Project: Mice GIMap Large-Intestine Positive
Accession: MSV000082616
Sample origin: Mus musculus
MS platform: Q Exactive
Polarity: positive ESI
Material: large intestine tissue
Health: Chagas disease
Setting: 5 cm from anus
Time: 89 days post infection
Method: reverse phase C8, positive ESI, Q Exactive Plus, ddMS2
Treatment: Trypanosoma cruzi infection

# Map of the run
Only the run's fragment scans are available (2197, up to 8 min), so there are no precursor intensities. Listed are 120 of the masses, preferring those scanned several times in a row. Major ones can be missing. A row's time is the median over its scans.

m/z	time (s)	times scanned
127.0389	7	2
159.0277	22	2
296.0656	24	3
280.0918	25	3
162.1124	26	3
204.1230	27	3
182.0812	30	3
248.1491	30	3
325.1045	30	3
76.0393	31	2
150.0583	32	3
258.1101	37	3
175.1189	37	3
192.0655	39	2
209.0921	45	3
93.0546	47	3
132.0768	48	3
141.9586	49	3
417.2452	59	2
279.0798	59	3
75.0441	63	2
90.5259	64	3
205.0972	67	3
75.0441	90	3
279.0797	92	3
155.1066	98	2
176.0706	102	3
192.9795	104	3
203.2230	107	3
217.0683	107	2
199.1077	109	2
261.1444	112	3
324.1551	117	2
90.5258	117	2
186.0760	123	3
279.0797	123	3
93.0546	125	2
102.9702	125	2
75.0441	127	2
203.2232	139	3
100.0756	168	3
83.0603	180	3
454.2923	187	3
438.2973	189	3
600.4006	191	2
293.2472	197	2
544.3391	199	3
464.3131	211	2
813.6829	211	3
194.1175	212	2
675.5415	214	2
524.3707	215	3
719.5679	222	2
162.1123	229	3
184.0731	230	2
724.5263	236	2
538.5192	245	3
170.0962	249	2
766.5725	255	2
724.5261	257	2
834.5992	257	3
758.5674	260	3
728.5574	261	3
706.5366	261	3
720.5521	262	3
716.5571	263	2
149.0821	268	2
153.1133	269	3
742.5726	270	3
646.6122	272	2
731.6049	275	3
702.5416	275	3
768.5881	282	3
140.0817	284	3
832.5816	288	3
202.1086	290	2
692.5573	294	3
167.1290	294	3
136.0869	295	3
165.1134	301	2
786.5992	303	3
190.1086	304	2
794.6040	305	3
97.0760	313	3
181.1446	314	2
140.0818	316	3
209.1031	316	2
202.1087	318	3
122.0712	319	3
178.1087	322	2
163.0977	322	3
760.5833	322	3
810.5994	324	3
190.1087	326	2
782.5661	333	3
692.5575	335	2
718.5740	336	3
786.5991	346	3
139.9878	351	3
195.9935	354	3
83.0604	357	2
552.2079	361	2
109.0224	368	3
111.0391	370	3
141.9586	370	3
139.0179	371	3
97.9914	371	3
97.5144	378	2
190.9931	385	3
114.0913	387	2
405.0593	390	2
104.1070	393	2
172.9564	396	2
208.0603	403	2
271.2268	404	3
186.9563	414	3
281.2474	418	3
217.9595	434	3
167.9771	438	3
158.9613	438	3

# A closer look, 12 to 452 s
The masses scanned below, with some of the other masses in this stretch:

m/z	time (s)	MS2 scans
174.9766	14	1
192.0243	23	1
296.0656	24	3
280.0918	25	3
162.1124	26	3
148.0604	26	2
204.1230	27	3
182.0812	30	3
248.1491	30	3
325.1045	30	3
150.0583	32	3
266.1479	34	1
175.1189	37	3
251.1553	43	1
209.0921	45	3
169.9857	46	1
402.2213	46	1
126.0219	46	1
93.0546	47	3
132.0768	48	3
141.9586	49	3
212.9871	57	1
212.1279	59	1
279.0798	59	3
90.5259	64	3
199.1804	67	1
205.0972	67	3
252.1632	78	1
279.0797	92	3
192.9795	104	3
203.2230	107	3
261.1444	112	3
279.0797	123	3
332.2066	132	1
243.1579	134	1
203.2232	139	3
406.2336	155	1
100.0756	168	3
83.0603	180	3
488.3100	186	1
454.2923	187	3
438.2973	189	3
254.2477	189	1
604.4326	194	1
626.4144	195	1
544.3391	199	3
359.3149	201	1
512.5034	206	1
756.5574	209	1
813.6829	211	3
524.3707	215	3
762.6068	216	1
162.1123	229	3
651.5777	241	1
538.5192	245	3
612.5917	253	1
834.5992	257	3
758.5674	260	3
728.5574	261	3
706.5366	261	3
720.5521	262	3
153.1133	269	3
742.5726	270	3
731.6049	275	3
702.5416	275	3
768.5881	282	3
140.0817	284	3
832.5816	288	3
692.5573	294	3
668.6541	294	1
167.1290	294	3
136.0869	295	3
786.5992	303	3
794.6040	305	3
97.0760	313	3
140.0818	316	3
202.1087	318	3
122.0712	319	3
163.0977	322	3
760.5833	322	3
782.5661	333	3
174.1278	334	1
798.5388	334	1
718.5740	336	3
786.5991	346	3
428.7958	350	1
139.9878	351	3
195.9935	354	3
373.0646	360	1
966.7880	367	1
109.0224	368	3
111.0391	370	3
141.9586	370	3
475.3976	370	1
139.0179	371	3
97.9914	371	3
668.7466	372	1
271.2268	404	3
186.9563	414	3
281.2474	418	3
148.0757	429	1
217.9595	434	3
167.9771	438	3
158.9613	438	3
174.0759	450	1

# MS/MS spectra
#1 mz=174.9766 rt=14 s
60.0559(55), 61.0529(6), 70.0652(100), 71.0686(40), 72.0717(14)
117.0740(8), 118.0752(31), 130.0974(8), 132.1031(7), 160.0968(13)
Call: No annotation.

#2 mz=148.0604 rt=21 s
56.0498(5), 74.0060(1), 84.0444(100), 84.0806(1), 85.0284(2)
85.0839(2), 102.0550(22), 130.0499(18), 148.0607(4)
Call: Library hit: glutamic acid; C5H9NO4; [M+H]+; NC(CCC(=O)O)C(=O)O.
Peak assignments: 56.0498 C3H6N+ (loss of C2H4O4) | 84.0444 C4H6NO+ (loss of CH2O2 + H2O) | 85.0284 C4H5O2+ (loss of CH5NO2) | 102.0550 C4H8NO2+ (loss of CH2O2) | 130.0499 C5H8NO3+ (loss of H2O) | 148.0607 C5H10NO4+ (precursor)

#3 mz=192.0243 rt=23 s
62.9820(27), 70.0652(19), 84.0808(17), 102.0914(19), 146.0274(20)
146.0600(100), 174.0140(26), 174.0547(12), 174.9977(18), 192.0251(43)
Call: Elutes with scan 2, and the two masses fit one molecule, C5H9NO4, as [M+H]+ there and [M+2Na-H]+ here. From this scan alone: Mass differences fit NH3 to 174.9977, H2O to 174.0140, C5H7NO3 to 62.9820.

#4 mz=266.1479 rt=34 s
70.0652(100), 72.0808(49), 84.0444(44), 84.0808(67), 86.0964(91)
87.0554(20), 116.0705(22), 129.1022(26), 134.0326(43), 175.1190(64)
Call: Best ion formula, uncertain: C11H21N3NaO3+. This ion alone may not settle the call.
Peak assignments: 70.0652 C4H8N+ (loss of C7H13N2NaO3) | 72.0808 C4H10N+ (loss of C7H11N2NaO3) | 84.0444 C4H6NO+ (loss of C7H15N2NaO2) | 84.0808 C5H10N+ (loss of C6H11N2NaO3) | 86.0964 C5H12N+ (loss of C6H9N2NaO3) | 87.0554 C3H7N2O+ (loss of C8H14NNaO2) | 116.0705 C5H10NO2+ (loss of C6H11N2NaO) | 129.1022 C6H13N2O+ (loss of C5H8NNaO2) | 134.0326 C4H5N3NaO+ (loss of C7H16O2)

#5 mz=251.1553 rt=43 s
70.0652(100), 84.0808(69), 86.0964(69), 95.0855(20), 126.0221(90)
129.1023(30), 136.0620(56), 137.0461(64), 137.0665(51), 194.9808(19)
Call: Fragments with one fitting formula: 129.1023 C6H13N2O+, 95.0855 C7H11+, 86.0964 C5H12N+, 84.0808 C5H10N+, 70.0652 C4H8N+.

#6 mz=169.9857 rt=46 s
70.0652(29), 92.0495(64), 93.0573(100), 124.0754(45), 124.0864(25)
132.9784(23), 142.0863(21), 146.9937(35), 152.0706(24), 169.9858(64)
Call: No annotation.

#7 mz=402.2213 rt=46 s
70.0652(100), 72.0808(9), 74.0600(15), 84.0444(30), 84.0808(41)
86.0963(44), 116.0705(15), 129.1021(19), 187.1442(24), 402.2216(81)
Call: Fragments with one fitting formula: 129.1021 C6H13N2O+, 116.0705 C5H10NO2+, 86.0963 C5H12N+, 84.0808 C5H10N+, 84.0444 C4H6NO+, 74.0600 C3H8NO+, 72.0808 C4H10N+, 70.0652 C4H8N+.

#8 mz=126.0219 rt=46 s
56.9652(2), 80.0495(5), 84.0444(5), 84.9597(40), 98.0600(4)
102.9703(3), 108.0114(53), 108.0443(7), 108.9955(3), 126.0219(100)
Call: C2H7NO3S, seen as [M+H]+; assigned to Taurine, NCCS(=O)(=O)O.

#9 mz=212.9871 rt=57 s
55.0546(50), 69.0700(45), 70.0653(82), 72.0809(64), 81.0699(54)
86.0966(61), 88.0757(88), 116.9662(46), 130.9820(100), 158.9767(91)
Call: No confident match or formula.

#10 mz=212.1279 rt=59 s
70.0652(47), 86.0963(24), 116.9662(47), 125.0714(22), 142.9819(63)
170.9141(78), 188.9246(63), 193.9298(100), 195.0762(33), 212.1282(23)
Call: The ion is C11H18NO3+. This ion alone may not settle the call. Much of the strong signal is not assigned to this ion.

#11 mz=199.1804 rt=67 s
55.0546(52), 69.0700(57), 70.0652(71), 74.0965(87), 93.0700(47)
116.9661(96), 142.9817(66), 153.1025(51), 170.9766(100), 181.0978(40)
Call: Best ion formula, uncertain: C11H23N2O+. This scan alone may not settle the call.
Peak assignments: 55.0546 C4H7+ (loss of C7H16N2O) | 69.0700 C5H9+ (loss of C6H14N2O) | 70.0652 C4H8N+ (loss of C7H15NO) | 74.0965 C4H12N+ (loss of C7H11NO) | 93.0700 C7H9+

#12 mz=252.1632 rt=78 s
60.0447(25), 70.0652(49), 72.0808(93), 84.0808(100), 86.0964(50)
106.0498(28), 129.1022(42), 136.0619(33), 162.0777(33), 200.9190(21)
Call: Fragments with one fitting formula: 106.0498 C3H8NO3+, 86.0964 C5H12N+, 72.0808 C4H10N+, 60.0447 C2H6NO+. Tentative formulas, best first: C11H26NO3S+, score 0.10.

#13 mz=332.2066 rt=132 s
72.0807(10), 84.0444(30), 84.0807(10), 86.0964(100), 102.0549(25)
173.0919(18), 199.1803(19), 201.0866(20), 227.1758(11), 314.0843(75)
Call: Likely formula C16H29NO6 ([M+H]+, ion C16H30NO6+). This scan alone may not settle the call.
Peak assignments: 72.0807 C4H10N+ | 84.0444 C4H6NO+ | 84.0807 C5H10N+ | 86.0964 C5H12N+ | 102.0549 C4H8NO2+
Structure candidates for C16H29NO6 [M+H]+, most likely first: 3-hydroxyundecanoyl glutamic acid, CCCCCCCCC(O)CC(=O)NC(CCC(=O)O)C(=O)O (in silico), p=12% | not listed, p=88%

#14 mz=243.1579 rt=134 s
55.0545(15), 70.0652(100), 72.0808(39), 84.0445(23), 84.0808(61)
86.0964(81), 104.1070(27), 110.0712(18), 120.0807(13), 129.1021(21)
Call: Fragments with one fitting formula: 120.0807 C8H10N+, 110.0712 C5H8N3+, 104.1070 C5H14NO+, 86.0964 C5H12N+, 84.0808 C5H10N+, 72.0808 C4H10N+, 70.0652 C4H8N+, 55.0545 C4H7+.

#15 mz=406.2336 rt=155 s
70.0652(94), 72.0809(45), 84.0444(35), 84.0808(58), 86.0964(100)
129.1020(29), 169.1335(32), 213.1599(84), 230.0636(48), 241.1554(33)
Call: Best ion formula, uncertain: C21H32N3O5+.
Peak assignments: 70.0652 C4H8N+ | 72.0809 C4H10N+ | 84.0444 C4H6NO+ | 84.0808 C5H10N+ | 86.0964 C5H12N+ | 129.1020 C6H13N2O+ | 169.1335 C9H17N2O+ | 213.1599 C11H21N2O2+ (loss of C10H11NO3) | 241.1554 C12H21N2O3+ (loss of C9H11NO2)

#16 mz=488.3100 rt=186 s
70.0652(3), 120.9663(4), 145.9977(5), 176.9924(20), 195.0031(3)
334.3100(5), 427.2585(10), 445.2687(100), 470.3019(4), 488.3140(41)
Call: Likely the lipid LPE O-18:1 (C23H48NO6P, [M+Na]+).
Peak assignments: 145.9977 C2H6NNaO3P+ | 176.9924 C3H7NaO5P+ | 334.3100 C22H40NO+ | 427.2585 C21H41NaO5P+ (loss of C2H7NO) | 445.2687 C21H43NaO6P+ (loss of C2H5N) | 488.3140 C23H48NNaO6P+ (precursor)

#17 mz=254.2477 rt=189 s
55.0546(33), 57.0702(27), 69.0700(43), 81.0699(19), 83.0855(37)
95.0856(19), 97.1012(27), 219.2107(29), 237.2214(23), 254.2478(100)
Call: Likely formula C16H31NO ([M+H]+, ion C16H32NO+).
Peak assignments: 55.0546 C4H7+ (loss of C12H25NO) | 57.0702 C4H9+ (loss of C12H23NO) | 69.0700 C5H9+ (loss of C11H23NO) | 81.0699 C6H9+ (loss of C10H23NO) | 83.0855 C6H11+ (loss of C10H21NO) | 95.0856 C7H11+ (loss of C9H21NO) | 97.1012 C7H13+ (loss of C9H19NO) | 219.2107 C16H27+ (loss of H2O + NH3) | 237.2214 C16H29O+ (loss of NH3) | 254.2478 C16H32NO+ (precursor)

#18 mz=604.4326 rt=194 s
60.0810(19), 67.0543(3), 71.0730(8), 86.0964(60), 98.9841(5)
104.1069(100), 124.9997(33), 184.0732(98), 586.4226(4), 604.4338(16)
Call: lysophosphatidylcholine; LPC 24:2; C32H62NO7P; [M+H]+. The chain is known only by its carbons and double bonds.
Peak assignments: 60.0810 C3H10N+ | 86.0964 C5H12N+ | 98.9841 H4O4P+ | 104.1069 C5H14NO+ | 124.9997 C2H6O4P+ | 184.0732 C5H15NO4P+ | 604.4338 C32H63NO7P+ (precursor)

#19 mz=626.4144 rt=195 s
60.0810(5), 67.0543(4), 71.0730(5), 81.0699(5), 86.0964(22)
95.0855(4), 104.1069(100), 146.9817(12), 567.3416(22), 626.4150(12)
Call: Appears at about the same time as scan 18, and the two masses fit one molecule, C32H62NO7P, as [M+H]+ there and [M+Na]+ here. Tentatively the lipid LPC 24:2 (C32H62NO7P, [M+Na]+).
Peak assignments: 60.0810 C3H10N+ | 67.0543 C5H7+ | 81.0699 C6H9+ | 86.0964 C5H12N+ | 95.0855 C7H11+ | 104.1069 C5H14NO+ | 146.9817 C2H5NaO4P+ | 567.3416 C29H53NaO7P+ (loss of C3H9N) | 626.4150 C32H62NNaO7P+ (precursor)

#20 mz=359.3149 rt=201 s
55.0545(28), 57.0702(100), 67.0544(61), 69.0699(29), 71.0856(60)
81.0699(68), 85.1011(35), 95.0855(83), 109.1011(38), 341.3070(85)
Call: Fragments with one fitting formula: 109.1011 C8H13+, 95.0855 C7H11+, 85.1011 C6H13+, 81.0699 C6H9+, 71.0856 C5H11+, 69.0699 C5H9+, 67.0544 C5H7+, 57.0702 C4H9+, 55.0545 C4H7+.

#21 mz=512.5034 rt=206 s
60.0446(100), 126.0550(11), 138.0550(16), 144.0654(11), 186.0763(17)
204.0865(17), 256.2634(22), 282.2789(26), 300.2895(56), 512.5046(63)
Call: Best ion formula, uncertain: C32H66NO3+.
Peak assignments: 60.0446 C2H6NO+ | 256.2634 C16H34NO+ | 282.2789 C18H36NO+ | 300.2895 C18H38NO2+ | 512.5046 C32H66NO3+ (precursor)

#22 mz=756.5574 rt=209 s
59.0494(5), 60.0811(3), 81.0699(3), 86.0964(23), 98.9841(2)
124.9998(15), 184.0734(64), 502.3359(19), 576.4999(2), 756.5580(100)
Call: Fragments with one fitting formula: 86.0964 C5H12N+, 59.0494 C3H7O+. Tentative formulas, best first: C40H79NNaO10+, score 0.13.

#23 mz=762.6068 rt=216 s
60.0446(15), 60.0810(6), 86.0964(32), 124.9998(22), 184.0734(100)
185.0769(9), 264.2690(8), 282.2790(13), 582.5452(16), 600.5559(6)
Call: Mass differences fit C6H12O6 to 582.5452. Fragments with one fitting formula: 86.0964 C5H12N+, 60.0810 C3H10N+, 60.0446 C2H6NO+.

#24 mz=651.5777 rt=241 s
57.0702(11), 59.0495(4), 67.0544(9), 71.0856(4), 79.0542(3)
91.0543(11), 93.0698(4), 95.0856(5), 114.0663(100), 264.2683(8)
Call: Fragments with one fitting formula: 114.0663 C4H8N3O+, 91.0543 C7H7+, 67.0544 C5H7+, 57.0702 C4H9+. Tentative formulas, best first: C38H75N4O4+, score 0.31.

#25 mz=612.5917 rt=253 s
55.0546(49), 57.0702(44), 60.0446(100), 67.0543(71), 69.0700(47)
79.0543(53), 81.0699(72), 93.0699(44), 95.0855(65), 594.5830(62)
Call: Tentatively the lipid Cer 38:0;O3 (C38H77NO4, [M+H]+).
Peak assignments: 55.0546 C4H7+ | 57.0702 C4H9+ | 60.0446 C2H6NO+ | 67.0543 C5H7+ | 69.0700 C5H9+ | 79.0543 C6H7+ | 81.0699 C6H9+ | 93.0699 C7H9+ | 95.0855 C7H11+ | 594.5830 C38H76NO3+ (loss of H2O)

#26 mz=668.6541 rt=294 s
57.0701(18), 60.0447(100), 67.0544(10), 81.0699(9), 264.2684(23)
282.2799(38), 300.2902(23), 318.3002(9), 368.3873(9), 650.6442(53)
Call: Likely the lipid Cer 42:0;O3 (C42H85NO4, [M+H]+).
Peak assignments: 57.0701 C4H9+ | 60.0447 C2H6NO+ | 67.0544 C5H7+ | 81.0699 C6H9+ | 264.2684 C18H34N+ | 282.2799 C18H36NO+ | 300.2902 C18H38NO2+ | 318.3002 C18H40NO3+ | 368.3873 C24H50NO+ | 650.6442 C42H84NO3+ (loss of H2O)

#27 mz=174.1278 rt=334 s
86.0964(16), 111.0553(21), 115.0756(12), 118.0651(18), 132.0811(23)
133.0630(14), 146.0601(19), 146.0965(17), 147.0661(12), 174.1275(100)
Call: The ion is C12H16N+.

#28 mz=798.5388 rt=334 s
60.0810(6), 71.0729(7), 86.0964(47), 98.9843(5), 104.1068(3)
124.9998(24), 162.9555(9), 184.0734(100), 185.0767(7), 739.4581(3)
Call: Fragments with one fitting formula: 86.0964 C5H12N+, 60.0810 C3H10N+.

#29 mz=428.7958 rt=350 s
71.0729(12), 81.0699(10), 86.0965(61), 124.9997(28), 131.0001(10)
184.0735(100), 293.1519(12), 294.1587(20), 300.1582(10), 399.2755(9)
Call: Fragments with one fitting formula: 86.0965 C5H12N+, 81.0699 C6H9+.

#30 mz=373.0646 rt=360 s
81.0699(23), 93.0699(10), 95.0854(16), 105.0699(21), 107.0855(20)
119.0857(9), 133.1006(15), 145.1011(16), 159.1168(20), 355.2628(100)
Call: Fragments with one fitting formula: 159.1168 C12H15+, 145.1011 C11H13+, 133.1006 C10H13+, 119.0857 C9H11+, 107.0855 C8H11+, 105.0699 C8H9+, 95.0854 C7H11+, 93.0699 C7H9+, 81.0699 C6H9+.

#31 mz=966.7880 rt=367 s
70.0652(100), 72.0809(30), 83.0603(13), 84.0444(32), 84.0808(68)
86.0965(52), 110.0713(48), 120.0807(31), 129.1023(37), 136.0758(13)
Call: Fragments with one fitting formula: 136.0758 C8H10NO+, 129.1023 C6H13N2O+, 120.0807 C8H10N+, 110.0713 C5H8N3+, 86.0965 C5H12N+, 84.0808 C5H10N+, 84.0444 C4H6NO+, 83.0603 C4H7N2+, 72.0809 C4H10N+, 70.0652 C4H8N+.

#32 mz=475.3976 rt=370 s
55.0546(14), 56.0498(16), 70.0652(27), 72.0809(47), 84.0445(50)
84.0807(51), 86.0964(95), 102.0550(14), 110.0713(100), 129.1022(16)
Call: Fragments with one fitting formula: 129.1022 C6H13N2O+, 110.0713 C5H8N3+, 102.0550 C4H8NO2+, 86.0964 C5H12N+, 84.0807 C5H10N+, 84.0445 C4H6NO+, 72.0809 C4H10N+, 70.0652 C4H8N+, 56.0498 C3H6N+, 55.0546 C4H7+.

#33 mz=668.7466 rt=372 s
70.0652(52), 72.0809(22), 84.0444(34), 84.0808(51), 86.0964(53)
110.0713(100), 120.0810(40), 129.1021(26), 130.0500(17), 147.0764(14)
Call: Fragments with one fitting formula: 147.0764 C5H11N2O3+, 130.0500 C5H8NO3+, 129.1021 C6H13N2O+, 120.0810 C8H10N+, 110.0713 C5H8N3+, 86.0964 C5H12N+, 84.0808 C5H10N+, 84.0444 C4H6NO+, 72.0809 C4H10N+, 70.0652 C4H8N+.

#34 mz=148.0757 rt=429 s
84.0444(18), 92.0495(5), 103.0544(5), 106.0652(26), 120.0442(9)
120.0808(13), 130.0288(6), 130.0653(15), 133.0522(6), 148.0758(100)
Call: Tentatively O=C1CCc2ccccc2N1 or a related isomer (C9H9NO, [M+H]+).
Peak assignments: 84.0444 C4H6NO+ (loss of C5H4) | 92.0495 C6H6N+ (loss of C3H4O) | 103.0544 C8H7+ (loss of CH3NO) | 106.0652 C7H8N+ (loss of C2H2O) | 120.0442 C7H6NO+ (loss of C2H4) | 120.0808 C8H10N+ (loss of CO) | 130.0653 C9H8N+ (loss of H2O) | 133.0522 C8H7NO+• | 148.0758 C9H10NO+ (precursor)
Structure candidates for C9H9NO [M+H]+, most likely first: O=C1CCc2ccccc2N1, p=40% | not listed, p=60%

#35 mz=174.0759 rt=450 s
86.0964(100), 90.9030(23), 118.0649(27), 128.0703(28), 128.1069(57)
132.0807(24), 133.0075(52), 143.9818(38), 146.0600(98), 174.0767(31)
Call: Best ion formula, uncertain: C7H12NO4+. The call may need more than this one scan.

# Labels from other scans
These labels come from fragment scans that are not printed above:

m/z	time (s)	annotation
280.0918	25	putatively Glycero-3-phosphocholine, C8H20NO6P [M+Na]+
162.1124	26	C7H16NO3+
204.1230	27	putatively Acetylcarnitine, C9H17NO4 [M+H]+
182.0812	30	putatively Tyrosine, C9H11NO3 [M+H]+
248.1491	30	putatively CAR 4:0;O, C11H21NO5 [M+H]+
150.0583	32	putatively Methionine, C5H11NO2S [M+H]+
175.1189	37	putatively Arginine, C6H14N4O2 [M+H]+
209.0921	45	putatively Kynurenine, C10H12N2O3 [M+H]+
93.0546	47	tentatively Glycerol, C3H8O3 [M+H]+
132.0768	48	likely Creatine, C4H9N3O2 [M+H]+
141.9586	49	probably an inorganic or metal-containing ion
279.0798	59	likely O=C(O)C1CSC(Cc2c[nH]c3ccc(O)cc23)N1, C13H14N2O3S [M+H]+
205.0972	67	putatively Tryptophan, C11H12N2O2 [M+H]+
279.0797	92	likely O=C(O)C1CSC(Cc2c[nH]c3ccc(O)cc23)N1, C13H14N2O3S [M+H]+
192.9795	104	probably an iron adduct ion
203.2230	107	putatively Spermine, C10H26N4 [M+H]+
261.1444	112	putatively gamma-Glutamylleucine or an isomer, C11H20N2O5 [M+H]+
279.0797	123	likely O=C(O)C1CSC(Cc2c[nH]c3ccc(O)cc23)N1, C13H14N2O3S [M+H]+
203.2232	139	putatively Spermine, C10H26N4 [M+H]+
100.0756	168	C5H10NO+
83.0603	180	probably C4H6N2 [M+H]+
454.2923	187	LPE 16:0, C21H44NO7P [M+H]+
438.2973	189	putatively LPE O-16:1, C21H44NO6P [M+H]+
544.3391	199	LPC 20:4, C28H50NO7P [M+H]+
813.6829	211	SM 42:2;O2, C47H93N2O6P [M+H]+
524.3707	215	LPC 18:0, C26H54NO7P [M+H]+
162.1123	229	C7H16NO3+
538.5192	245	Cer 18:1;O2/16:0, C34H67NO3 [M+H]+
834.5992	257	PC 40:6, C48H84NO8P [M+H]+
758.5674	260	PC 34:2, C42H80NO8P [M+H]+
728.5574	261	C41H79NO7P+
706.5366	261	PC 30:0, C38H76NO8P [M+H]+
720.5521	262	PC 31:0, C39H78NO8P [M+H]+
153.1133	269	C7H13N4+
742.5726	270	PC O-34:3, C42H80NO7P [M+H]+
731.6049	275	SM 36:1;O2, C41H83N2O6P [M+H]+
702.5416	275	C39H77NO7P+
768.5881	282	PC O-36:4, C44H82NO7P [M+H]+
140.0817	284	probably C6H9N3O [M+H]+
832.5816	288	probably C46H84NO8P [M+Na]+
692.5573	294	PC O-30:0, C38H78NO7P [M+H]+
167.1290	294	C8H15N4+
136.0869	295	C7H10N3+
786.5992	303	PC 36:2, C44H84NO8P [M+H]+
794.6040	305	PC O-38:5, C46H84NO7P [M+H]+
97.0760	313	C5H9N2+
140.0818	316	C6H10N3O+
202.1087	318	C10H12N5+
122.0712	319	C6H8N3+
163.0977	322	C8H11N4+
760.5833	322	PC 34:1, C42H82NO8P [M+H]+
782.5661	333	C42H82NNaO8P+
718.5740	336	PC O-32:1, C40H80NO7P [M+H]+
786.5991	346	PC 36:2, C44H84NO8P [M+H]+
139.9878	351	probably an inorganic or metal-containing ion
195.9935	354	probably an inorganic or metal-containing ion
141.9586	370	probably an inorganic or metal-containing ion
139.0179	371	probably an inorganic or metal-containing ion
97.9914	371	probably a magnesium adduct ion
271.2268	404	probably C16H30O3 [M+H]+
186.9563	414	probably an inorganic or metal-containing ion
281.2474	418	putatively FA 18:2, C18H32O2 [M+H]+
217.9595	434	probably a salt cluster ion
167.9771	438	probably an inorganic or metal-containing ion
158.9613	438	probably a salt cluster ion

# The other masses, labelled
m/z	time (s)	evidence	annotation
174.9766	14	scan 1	unknown
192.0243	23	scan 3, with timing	probably [M+2Na-H]+ of the molecule that gives 148.0604 (putatively glutamic acid)
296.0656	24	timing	probably [M+K]+ of the molecule that gives 280.0918 (putatively Glycero-3-phosphocholine)
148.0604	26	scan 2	putatively glutamic acid, C5H9NO4 [M+H]+
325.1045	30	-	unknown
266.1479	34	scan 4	tentatively C11H21N3NaO3+
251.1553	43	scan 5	unknown
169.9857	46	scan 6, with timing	probably [M+2Na-H]+ of the molecule that gives 126.0219 (likely Taurine)
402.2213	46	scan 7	unknown
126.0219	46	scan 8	likely Taurine, C2H7NO3S [M+H]+
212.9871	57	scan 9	unknown
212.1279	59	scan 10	probably C11H18NO3+ (the spectrum may be mixed)
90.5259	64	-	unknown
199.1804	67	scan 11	tentatively C11H23N2O+
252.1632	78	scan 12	unknown
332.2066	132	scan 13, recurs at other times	probably C16H29NO6 [M+H]+ (perhaps background, or a peak's tail)
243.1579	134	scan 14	unknown
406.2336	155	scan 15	tentatively C21H32N3O5+
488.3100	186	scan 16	likely LPE O-18:1, C23H48NO6P [M+Na]+
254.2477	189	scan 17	probably C16H31NO [M+H]+
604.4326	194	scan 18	LPC 24:2, C32H62NO7P [M+H]+
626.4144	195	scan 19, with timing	probably [M+Na]+ of the molecule that gives 604.4326 (LPC 24:2)
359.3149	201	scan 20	unknown
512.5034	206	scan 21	tentatively C32H66NO3+
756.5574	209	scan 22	unknown
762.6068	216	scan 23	unknown
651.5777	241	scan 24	unknown
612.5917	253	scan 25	tentatively Cer 38:0;O3, C38H77NO4 [M+H]+
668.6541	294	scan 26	likely Cer 42:0;O3, C42H85NO4 [M+H]+
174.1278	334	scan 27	probably C12H16N+
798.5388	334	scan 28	unknown
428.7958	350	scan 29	unknown
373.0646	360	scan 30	unknown
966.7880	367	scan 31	unknown
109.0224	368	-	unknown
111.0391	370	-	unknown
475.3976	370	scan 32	unknown
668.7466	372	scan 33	unknown
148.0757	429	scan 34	tentatively O=C1CCc2ccccc2N1 or an isomer, C9H9NO [M+H]+
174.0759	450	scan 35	tentatively C7H12NO4+

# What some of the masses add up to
- At 25 s, 2 masses probably come from one molecule, putatively Glycero-3-phosphocholine (C8H20NO6P): 280.0918 [M+Na]+ and 296.0656 [M+K]+.
- At 26 s, 2 masses probably come from one molecule, putatively glutamic acid (C5H9NO4): 148.0604 [M+H]+ and 192.0243 [M+2Na-H]+.
- At 46 s, 2 masses probably come from one molecule, likely Taurine (C2H7NO3S): 126.0219 [M+H]+ and 169.9857 [M+2Na-H]+.
- At 194 s, 2 masses probably come from one molecule, LPC 24:2 (C32H62NO7P): 604.4326 [M+H]+ and 626.4144 [M+Na]+.